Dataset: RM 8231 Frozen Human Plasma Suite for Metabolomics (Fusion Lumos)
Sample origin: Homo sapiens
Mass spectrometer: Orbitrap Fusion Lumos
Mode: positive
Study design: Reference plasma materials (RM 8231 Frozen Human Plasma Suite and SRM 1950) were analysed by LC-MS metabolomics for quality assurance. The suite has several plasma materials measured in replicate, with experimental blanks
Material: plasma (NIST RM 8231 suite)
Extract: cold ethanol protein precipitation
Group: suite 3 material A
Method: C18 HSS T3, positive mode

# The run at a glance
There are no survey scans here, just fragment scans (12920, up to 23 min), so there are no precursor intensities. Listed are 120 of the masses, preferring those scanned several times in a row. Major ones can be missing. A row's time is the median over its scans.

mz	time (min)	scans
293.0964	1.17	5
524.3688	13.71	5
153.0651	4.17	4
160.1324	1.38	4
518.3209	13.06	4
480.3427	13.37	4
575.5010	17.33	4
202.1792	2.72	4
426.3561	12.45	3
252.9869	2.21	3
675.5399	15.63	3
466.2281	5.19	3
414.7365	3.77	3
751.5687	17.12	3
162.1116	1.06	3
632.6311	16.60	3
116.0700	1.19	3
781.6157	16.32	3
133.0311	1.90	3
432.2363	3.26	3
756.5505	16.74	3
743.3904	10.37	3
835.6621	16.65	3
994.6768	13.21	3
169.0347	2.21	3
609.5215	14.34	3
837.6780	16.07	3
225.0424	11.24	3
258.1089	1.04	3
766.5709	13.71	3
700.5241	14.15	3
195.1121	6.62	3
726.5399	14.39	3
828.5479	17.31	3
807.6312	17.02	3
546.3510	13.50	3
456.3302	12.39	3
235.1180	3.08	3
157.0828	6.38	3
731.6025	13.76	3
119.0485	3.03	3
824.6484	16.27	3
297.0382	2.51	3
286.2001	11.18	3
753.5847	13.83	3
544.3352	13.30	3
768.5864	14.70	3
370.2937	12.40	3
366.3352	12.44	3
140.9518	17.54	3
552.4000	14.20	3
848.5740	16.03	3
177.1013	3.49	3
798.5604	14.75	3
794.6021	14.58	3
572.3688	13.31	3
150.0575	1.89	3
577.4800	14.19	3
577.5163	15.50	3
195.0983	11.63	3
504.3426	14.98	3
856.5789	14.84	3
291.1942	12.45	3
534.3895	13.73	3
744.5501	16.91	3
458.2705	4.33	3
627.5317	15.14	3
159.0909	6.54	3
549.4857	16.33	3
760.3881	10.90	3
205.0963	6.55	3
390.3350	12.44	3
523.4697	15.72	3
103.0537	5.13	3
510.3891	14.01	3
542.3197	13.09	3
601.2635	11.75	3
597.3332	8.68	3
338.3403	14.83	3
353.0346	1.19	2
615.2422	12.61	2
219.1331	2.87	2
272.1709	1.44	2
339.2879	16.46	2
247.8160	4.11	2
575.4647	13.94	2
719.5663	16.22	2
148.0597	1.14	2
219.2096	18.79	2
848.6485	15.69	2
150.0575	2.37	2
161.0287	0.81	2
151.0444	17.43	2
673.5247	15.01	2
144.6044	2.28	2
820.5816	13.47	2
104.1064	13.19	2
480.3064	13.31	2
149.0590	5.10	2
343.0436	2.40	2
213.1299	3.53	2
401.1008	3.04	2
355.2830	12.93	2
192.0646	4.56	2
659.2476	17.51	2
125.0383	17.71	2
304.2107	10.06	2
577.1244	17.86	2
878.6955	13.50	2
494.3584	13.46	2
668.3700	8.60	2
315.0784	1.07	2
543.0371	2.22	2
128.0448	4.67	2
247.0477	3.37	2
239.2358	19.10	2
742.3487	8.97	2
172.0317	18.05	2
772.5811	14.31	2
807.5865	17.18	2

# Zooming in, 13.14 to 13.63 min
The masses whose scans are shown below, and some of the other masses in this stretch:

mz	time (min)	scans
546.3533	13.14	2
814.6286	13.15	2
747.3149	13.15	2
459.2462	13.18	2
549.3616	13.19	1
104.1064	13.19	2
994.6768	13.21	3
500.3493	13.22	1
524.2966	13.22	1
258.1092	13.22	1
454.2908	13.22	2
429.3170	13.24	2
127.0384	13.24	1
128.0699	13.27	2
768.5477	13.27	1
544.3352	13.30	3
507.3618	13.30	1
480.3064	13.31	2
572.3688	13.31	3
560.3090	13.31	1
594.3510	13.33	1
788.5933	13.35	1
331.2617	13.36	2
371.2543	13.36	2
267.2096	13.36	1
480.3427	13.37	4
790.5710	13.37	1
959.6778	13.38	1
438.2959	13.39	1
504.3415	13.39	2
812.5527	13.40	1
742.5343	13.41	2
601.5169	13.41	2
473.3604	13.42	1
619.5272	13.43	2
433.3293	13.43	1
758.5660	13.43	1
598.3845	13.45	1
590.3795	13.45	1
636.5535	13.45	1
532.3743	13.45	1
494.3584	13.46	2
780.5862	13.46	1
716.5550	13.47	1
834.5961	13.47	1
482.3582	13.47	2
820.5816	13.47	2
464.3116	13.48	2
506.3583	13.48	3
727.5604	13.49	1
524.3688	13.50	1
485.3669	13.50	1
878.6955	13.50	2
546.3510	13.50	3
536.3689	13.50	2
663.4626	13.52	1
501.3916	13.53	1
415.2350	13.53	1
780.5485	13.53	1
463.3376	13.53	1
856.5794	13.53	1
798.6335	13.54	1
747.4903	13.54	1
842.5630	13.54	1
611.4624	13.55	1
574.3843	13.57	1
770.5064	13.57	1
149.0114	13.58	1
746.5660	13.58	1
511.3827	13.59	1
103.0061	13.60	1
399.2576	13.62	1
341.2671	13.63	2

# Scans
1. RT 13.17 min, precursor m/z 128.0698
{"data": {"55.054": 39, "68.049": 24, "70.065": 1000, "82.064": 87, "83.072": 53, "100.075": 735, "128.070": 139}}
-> Ion formula C6H10NO2+; adduct and structure open.
Peaks:
128.070 C6H10NO2+ (precursor)
100.075 C5H10NO+ loss of CO
82.064 C5H8N+ loss of CH2O2
70.065 C4H8N+ loss of C2H2O2
Ranked candidates for C6H9NO2 [M+H]+:
5,6,7,7a-tetrahydro-3H-pyrrolo[1,2-c][1,3]oxazol-1-one, O=C1OCN2CCCC12, p=21%
none of these, p=79%

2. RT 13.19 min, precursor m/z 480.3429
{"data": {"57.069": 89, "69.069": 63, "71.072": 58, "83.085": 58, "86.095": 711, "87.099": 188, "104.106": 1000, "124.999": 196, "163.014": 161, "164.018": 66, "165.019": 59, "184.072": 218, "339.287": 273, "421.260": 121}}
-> Tentative: LPC O-16:1 (C24H50NO6P, [M+H]+). (ether lysophosphatidylcholine).
Peaks:
339.287 C21H39O3+
184.072 C5H15NO4P+
124.999 C2H6O4P+
104.106 C5H14NO+
86.095 C5H12N+
83.085 C6H11+
69.069 C5H9+
57.069 C4H9+

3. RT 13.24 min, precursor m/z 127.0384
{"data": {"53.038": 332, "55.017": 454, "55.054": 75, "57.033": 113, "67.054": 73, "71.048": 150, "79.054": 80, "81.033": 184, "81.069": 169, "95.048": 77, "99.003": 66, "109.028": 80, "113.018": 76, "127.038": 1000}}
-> Ion formula C6H7O3+; adduct and structure open.
Peaks:
127.038 C6H7O3+ (precursor)
109.028 C6H5O2+ loss of H2O
81.033 C5H5O+ loss of CH2O2
71.048 C4H7O+ loss of C2O2
57.033 C3H5O+ loss of C3H2O2
55.054 C4H7+ loss of C2O3
55.017 C3H3O+ loss of C3H4O2
53.038 C4H5+ loss of C2H2O3

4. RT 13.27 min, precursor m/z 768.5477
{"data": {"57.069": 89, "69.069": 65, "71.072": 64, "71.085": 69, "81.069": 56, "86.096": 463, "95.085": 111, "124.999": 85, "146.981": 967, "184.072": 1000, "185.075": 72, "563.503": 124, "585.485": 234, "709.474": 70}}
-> Best ion formula, uncertain: C41H80NNaO8P+. Class: Glycerophospholipids. Another ion of the same compound would help confirm this.
Peaks:
709.474 C38H71NaO8P+ loss of C3H9N
585.485 C38H65O4+
563.503 C39H65NO+•
146.981 C2H5NaO4P+
95.085 C7H11+
86.096 C5H12N+
81.069 C6H9+
71.085 C5H11+
69.069 C5H9+
57.069 C4H9+

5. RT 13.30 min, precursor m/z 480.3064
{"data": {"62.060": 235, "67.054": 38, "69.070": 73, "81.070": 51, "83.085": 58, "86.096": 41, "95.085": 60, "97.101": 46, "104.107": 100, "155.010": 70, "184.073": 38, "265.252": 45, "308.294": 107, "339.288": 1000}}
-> Fragments are those of a lysophosphatidylethanolamine. Mass fits LPE 18:1, C23H46NO7P, as [M+H]+. Double-bond position and branching are not determined.
Peaks:
155.010 C3H8O5P+
97.101 C7H13+
95.085 C7H11+
83.085 C6H11+
81.070 C6H9+
69.070 C5H9+
62.060 C2H8NO+

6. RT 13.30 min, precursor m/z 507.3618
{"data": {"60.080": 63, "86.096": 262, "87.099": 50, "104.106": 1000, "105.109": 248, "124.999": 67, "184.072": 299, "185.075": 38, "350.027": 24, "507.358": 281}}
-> Probably LPC O-18:2, C26H52NO6P, as [M+H]+. What was isolated is the M+1 isotope of that ion.

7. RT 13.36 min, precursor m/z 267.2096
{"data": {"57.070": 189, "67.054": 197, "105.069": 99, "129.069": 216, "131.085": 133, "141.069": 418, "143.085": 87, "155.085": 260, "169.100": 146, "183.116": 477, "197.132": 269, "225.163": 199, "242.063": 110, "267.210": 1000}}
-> Ion formula C20H27+; adduct and structure open.
Peaks:
267.210 C20H27+ (precursor)
225.163 C17H21+ loss of C3H6
197.132 C15H17+ loss of C5H10
183.116 C14H15+ loss of C6H12
169.100 C13H13+ loss of C7H14
155.085 C12H11+
143.085 C11H11+
141.069 C11H9+
131.085 C10H11+
129.069 C10H9+
105.069 C8H9+
67.054 C5H7+
57.070 C4H9+
Ranked candidates for C20H28O [M+H-H2O]+:
Dehydroabietal, CC(C)c1ccc2c(c1)CCC1C(C)(C=O)CCCC21C, p=11%
none of these, p=89%

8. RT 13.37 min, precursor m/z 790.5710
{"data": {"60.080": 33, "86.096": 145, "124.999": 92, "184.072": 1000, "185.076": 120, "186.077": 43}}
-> ether phosphatidylcholine; PC O-38:7; C46H80NO7P; [M+H]+. Sum composition; the individual chains are not resolved.
Peaks:
184.072 C5H15NO4P+
124.999 C2H6O4P+
86.096 C5H12N+

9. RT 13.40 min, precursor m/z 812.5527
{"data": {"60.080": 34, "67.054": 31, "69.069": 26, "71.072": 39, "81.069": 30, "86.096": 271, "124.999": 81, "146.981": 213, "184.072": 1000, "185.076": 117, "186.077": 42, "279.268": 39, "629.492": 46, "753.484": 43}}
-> Appears at about the same time as scan 8, and the two masses fit one molecule, C46H80NO7P, as [M+H]+ there and [M+Na]+ here. So this ion is probably C46H80NNaO7P+.
Peaks:
146.981 C2H5NaO4P+
86.096 C5H12N+

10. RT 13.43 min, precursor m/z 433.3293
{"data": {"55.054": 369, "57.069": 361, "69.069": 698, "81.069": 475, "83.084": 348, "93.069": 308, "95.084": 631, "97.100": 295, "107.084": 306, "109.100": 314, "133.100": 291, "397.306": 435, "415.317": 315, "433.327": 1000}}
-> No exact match. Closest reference: cholestan-6-oxo-3,5-diol (LMST01010126), CC(C)CCCC(C)C1CCC2C3CC(=O)C4(O)CC(O)CCC4(C)C3CCC12C ([M+H-H2O]+ 401.3414), shifted by +31.9898 (+O2). Ion formula C27H45O4+. Treat the relationship as a lead only.
Peaks:
433.327 C27H45O4+ (precursor)
415.317 C27H43O3+ loss of H2O
397.306 C27H41O2+ loss of 2 H2O
133.100 C10H13+
109.100 C8H13+
107.084 C8H11+
97.100 C7H13+
95.084 C7H11+
93.069 C7H9+
83.084 C6H11+
81.069 C6H9+
69.069 C5H9+
57.069 C4H9+
55.054 C4H7+

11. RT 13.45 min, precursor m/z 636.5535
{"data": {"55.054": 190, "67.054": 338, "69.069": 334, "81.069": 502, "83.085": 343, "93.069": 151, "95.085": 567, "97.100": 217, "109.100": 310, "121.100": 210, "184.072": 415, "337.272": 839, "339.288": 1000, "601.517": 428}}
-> DG 18:1_18:2, C39H70O5, [M+NH4]+; diacylglycerol by its class-specific fragments.
Peaks:
337.272 C21H37O3+
121.100 C9H13+
109.100 C8H13+
97.100 C7H13+
95.085 C7H11+
93.069 C7H9+
83.085 C6H11+
81.069 C6H9+
69.069 C5H9+
67.054 C5H7+
55.054 C4H7+

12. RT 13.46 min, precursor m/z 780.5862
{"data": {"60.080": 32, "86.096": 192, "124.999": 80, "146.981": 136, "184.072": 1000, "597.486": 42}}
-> Ion C45H83NO7P+, likely [M+H]+ of C45H82NO7P; structure open. Class: Glycerophospholipids.
Peaks:
184.072 C5H15NO4P+
124.999 C2H6O4P+
86.096 C5H12N+

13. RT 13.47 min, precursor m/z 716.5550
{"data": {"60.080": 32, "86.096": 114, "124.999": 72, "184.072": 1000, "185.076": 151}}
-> [M+H]+ of PC O-32:2, C40H78NO7P (rule-based lipid annotation).
Peaks:
184.072 C5H15NO4P+
124.999 C2H6O4P+
86.096 C5H12N+

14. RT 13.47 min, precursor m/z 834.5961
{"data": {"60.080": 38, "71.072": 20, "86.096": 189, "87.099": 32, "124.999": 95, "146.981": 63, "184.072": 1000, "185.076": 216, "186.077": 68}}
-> Lipid PC 40:6 (C48H84NO8P, [M+H]+); chains and positions are not fixed.
Peaks:
184.072 C5H15NO4P+
124.999 C2H6O4P+
86.096 C5H12N+

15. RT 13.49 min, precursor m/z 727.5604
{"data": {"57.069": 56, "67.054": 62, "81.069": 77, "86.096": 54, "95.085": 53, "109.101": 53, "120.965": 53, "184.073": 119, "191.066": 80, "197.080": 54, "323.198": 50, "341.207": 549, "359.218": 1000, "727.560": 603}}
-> A weak lead: CE 20:4;O2, C47H76O4, [M+Na]+.
Peaks:
727.560 C47H76NaO4+ (precursor)
359.218 C22H31O4+
341.207 C20H30NaO3+
323.198 C22H27O2+
197.080 C10H13O4+
191.066 C9H12NaO3+
109.101 C8H13+
95.085 C7H11+
81.069 C6H9+
67.054 C5H7+
57.069 C4H9+

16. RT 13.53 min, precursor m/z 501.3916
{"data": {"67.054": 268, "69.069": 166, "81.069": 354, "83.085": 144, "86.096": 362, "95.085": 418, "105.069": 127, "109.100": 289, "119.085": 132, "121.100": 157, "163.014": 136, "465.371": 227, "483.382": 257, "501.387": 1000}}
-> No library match. No confident formula. Fragments with one fitting formula: 121.100 C9H13+, 119.085 C9H11+, 109.100 C8H13+, 105.069 C8H9+, 95.085 C7H11+, 86.096 C5H12N+, 83.085 C6H11+, 81.069 C6H9+, 69.069 C5H9+, 67.054 C5H7+.

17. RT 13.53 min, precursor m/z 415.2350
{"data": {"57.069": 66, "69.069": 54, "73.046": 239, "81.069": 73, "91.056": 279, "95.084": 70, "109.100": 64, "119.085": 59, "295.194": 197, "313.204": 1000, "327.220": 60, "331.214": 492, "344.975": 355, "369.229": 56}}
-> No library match. No confident formula. Fragments with one fitting formula: 119.085 C9H11+, 109.100 C8H13+, 95.084 C7H11+, 81.069 C6H9+, 69.069 C5H9+, 57.069 C4H9+.

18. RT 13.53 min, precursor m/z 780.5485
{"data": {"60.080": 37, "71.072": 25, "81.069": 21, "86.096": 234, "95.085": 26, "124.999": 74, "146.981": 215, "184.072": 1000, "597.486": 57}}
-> A weak lead: PC 36:5, C44H78NO8P, [M+H]+.
Peaks:
184.072 C5H15NO4P+
124.999 C2H6O4P+
86.096 C5H12N+

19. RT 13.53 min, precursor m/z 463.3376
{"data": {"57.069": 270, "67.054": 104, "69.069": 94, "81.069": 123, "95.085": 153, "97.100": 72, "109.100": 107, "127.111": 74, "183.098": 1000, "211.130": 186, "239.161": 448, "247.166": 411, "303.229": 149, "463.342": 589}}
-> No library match. No confident formula. Fragments with one fitting formula: 127.111 C8H15O+, 109.100 C8H13+, 97.100 C7H13+, 95.085 C7H11+, 81.069 C6H9+, 69.069 C5H9+, 67.054 C5H7+, 57.069 C4H9+.

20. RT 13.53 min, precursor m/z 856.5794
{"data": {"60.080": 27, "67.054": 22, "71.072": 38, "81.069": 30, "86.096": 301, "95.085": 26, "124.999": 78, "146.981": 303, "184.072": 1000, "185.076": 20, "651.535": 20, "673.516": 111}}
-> Lipid PC 42:9 (C50H82NO8P, [M+H]+); chains and positions are not fixed.
Peaks:
673.516 C45H69O4+
184.072 C5H15NO4P+
124.999 C2H6O4P+
86.096 C5H12N+

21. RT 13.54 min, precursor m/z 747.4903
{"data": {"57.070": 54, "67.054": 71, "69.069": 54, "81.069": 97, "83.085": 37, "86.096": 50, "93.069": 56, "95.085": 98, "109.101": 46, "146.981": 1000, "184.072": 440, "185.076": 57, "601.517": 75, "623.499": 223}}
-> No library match. No confident formula. Fragments with one fitting formula: 95.085 C7H11+, 93.069 C7H9+, 81.069 C6H9+, 69.069 C5H9+, 67.054 C5H7+, 57.070 C4H9+.

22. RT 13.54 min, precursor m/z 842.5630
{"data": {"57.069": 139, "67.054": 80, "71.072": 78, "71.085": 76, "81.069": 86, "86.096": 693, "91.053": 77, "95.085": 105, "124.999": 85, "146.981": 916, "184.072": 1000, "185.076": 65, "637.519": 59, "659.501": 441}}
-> Best ion formula, uncertain: C47H82NNaO8P+. Class: Glycerophospholipids.
Peaks:
146.981 C2H5NaO4P+
95.085 C7H11+
91.053 C7H7+
86.096 C5H12N+
81.069 C6H9+
71.085 C5H11+
67.054 C5H7+
57.069 C4H9+

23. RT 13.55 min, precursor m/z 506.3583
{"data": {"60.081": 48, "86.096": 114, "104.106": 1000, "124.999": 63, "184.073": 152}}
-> Probably LPC O-18:2, C26H52NO6P, as [M+H]+.
Peaks:
184.073 C5H15NO4P+
124.999 C2H6O4P+
104.106 C5H14NO+
86.096 C5H12N+
60.081 C3H10N+

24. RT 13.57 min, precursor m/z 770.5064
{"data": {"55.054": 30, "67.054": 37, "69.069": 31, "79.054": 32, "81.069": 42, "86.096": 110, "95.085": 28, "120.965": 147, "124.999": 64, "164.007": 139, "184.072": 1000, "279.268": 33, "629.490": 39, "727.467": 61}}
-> Ion formula C43H74NNaO7P+; adduct and structure open. Class: Glycerophospholipids. Another ion of the same compound would help confirm this.
Peaks:
164.007 C2H8NNaO4P+
86.096 C5H12N+
81.069 C6H9+

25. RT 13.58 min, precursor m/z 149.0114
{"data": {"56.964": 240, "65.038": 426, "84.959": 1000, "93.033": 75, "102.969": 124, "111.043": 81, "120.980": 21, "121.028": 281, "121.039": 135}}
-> Likely calcium adduct ion: CaC3H9O4+. A better scan would help confirm this.

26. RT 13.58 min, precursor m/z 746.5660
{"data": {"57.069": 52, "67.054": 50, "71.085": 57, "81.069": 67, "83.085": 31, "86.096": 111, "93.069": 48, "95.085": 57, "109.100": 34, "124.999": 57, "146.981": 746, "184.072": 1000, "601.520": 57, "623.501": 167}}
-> Probably PC 33:1, C41H80NO8P, as [M+H]+.
Peaks:
184.072 C5H15NO4P+
124.999 C2H6O4P+
95.085 C7H11+
93.069 C7H9+
86.096 C5H12N+
81.069 C6H9+
71.085 C5H11+
67.054 C5H7+
57.069 C4H9+

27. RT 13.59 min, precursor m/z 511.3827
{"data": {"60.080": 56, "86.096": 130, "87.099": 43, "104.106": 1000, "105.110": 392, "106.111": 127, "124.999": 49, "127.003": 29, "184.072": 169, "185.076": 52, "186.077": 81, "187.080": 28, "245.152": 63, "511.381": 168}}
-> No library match. No confident formula. Fragments with one fitting formula: 104.106 C5H14NO+, 86.096 C5H12N+, 60.080 C3H10N+. Possible markers: 104.106 (choline).

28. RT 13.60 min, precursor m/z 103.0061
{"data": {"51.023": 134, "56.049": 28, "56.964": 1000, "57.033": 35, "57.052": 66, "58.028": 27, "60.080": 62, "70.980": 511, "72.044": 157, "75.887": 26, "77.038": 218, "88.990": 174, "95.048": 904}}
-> Likely calcium adduct ion: CaC2H7O2+.

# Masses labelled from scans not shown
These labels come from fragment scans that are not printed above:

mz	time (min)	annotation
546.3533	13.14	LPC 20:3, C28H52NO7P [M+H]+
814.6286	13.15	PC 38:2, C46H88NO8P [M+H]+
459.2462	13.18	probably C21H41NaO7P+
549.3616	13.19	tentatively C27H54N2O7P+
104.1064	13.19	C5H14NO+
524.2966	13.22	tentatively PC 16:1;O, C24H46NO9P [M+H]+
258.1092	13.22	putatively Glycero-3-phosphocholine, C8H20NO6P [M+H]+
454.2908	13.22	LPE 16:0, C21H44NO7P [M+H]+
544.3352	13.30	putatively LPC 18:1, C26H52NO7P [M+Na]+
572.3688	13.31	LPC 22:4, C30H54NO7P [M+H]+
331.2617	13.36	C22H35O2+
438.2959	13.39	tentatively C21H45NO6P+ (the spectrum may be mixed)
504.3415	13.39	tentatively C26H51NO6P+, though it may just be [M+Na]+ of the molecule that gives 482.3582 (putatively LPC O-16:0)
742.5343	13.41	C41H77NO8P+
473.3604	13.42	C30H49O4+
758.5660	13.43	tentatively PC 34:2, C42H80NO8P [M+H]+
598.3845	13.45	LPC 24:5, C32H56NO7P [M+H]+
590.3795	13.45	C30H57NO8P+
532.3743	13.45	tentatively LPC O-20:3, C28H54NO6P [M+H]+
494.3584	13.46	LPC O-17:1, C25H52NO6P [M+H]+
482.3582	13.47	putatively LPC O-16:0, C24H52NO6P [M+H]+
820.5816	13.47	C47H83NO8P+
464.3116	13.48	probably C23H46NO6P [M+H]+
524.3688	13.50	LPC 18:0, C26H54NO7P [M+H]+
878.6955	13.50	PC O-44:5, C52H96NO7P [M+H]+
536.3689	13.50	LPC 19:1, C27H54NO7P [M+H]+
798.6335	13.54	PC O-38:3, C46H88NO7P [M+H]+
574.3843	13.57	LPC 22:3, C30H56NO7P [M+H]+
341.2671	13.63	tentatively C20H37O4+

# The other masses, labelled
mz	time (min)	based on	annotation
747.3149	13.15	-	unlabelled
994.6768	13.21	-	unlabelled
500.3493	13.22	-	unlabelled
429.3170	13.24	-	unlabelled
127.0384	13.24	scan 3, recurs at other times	C6H7O3+ (perhaps background, or a peak's tail)
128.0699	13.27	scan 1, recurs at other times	C6H10NO2+ (perhaps background, or a peak's tail)
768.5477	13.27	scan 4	tentatively C41H80NNaO8P+
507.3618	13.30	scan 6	perhaps an isotope peak of C26H53NO6P+
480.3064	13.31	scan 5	LPE 18:1, C23H46NO7P [M+H]+
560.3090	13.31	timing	probably [M+K]+ of the molecule that gives 544.3352 (putatively LPC 18:1)
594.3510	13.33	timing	probably [M+Na]+ of the molecule that gives 572.3688 (LPC 22:4)
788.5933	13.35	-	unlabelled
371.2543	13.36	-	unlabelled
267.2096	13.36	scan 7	C20H27+
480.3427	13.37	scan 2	tentatively LPC O-16:1 or an isomer, C24H50NO6P [M+H]+
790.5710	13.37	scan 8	PC O-38:7, C46H80NO7P [M+H]+
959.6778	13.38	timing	probably [2M+H]+ of the molecule that gives 480.3427 (tentatively LPC O-16:1 or an isomer)
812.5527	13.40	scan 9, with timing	probably [M+Na]+ of the molecule that gives 790.5710 (PC O-38:7)
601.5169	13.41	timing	probably [M+H-H2O]+ of the molecule that gives 636.5535 (DG 18:1_18:2)
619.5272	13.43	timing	probably [M+H]+ of the molecule that gives 636.5535 (DG 18:1_18:2)
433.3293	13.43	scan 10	C27H45O4+
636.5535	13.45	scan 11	DG 18:1_18:2, C39H70O5 [M+NH4]+
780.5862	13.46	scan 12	probably C45H82NO7P [M+H]+
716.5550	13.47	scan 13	PC O-32:2, C40H78NO7P [M+H]+
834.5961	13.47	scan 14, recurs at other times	PC 40:6, C48H84NO8P [M+H]+ (perhaps background, or a peak's tail)
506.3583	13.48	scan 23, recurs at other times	likely LPC O-18:2, C26H52NO6P [M+H]+ (perhaps background, or a peak's tail)
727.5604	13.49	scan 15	tentatively CE 20:4;O2, C47H76O4 [M+Na]+
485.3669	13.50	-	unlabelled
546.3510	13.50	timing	probably [M+Na]+ of the molecule that gives 524.3688 (LPC 18:0)
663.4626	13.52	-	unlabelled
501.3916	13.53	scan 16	unlabelled
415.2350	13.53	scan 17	unlabelled
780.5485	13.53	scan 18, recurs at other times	tentatively PC 36:5, C44H78NO8P [M+H]+ (perhaps background, or a peak's tail)
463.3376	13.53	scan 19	unlabelled
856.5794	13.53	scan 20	PC 42:9, C50H82NO8P [M+H]+
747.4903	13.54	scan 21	unlabelled
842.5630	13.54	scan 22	tentatively C47H82NNaO8P+
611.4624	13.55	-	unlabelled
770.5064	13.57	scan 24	probably C43H74NNaO7P+
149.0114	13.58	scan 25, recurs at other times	probably a calcium adduct ion (perhaps background, or a peak's tail)
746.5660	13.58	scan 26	likely PC 33:1, C41H80NO8P [M+H]+
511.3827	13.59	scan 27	unlabelled
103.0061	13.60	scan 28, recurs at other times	probably a calcium adduct ion (perhaps background, or a peak's tail)
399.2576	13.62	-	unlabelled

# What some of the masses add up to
- At 13.30 min, 2 masses probably come from one molecule, putatively LPC 18:1 (C26H52NO7P): 544.3352 [M+Na]+ and 560.3090 [M+K]+.
- At 13.31 min, 2 masses probably come from one molecule, LPC 22:4 (C30H54NO7P): 572.3688 [M+H]+ and 594.3510 [M+Na]+.
- At 13.37 min, 2 masses probably come from one molecule, tentatively LPC O-16:1 or an isomer (C24H50NO6P): 480.3427 [M+H]+ and 959.6778 [2M+H]+.
- At 13.37 min, 2 masses probably come from one molecule, PC O-38:7 (C46H80NO7P): 790.5710 [M+H]+ and 812.5527 [M+Na]+.
- At 13.45 min, 3 masses probably come from one molecule, DG 18:1_18:2 (C39H70O5): 636.5535 [M+NH4]+, 619.5272 [M+H]+ and 601.5169 [M+H-H2O]+.
- At 13.50 min, 2 masses probably come from one molecule, LPC 18:0 (C26H54NO7P): 524.3688 [M+H]+ and 546.3510 [M+Na]+.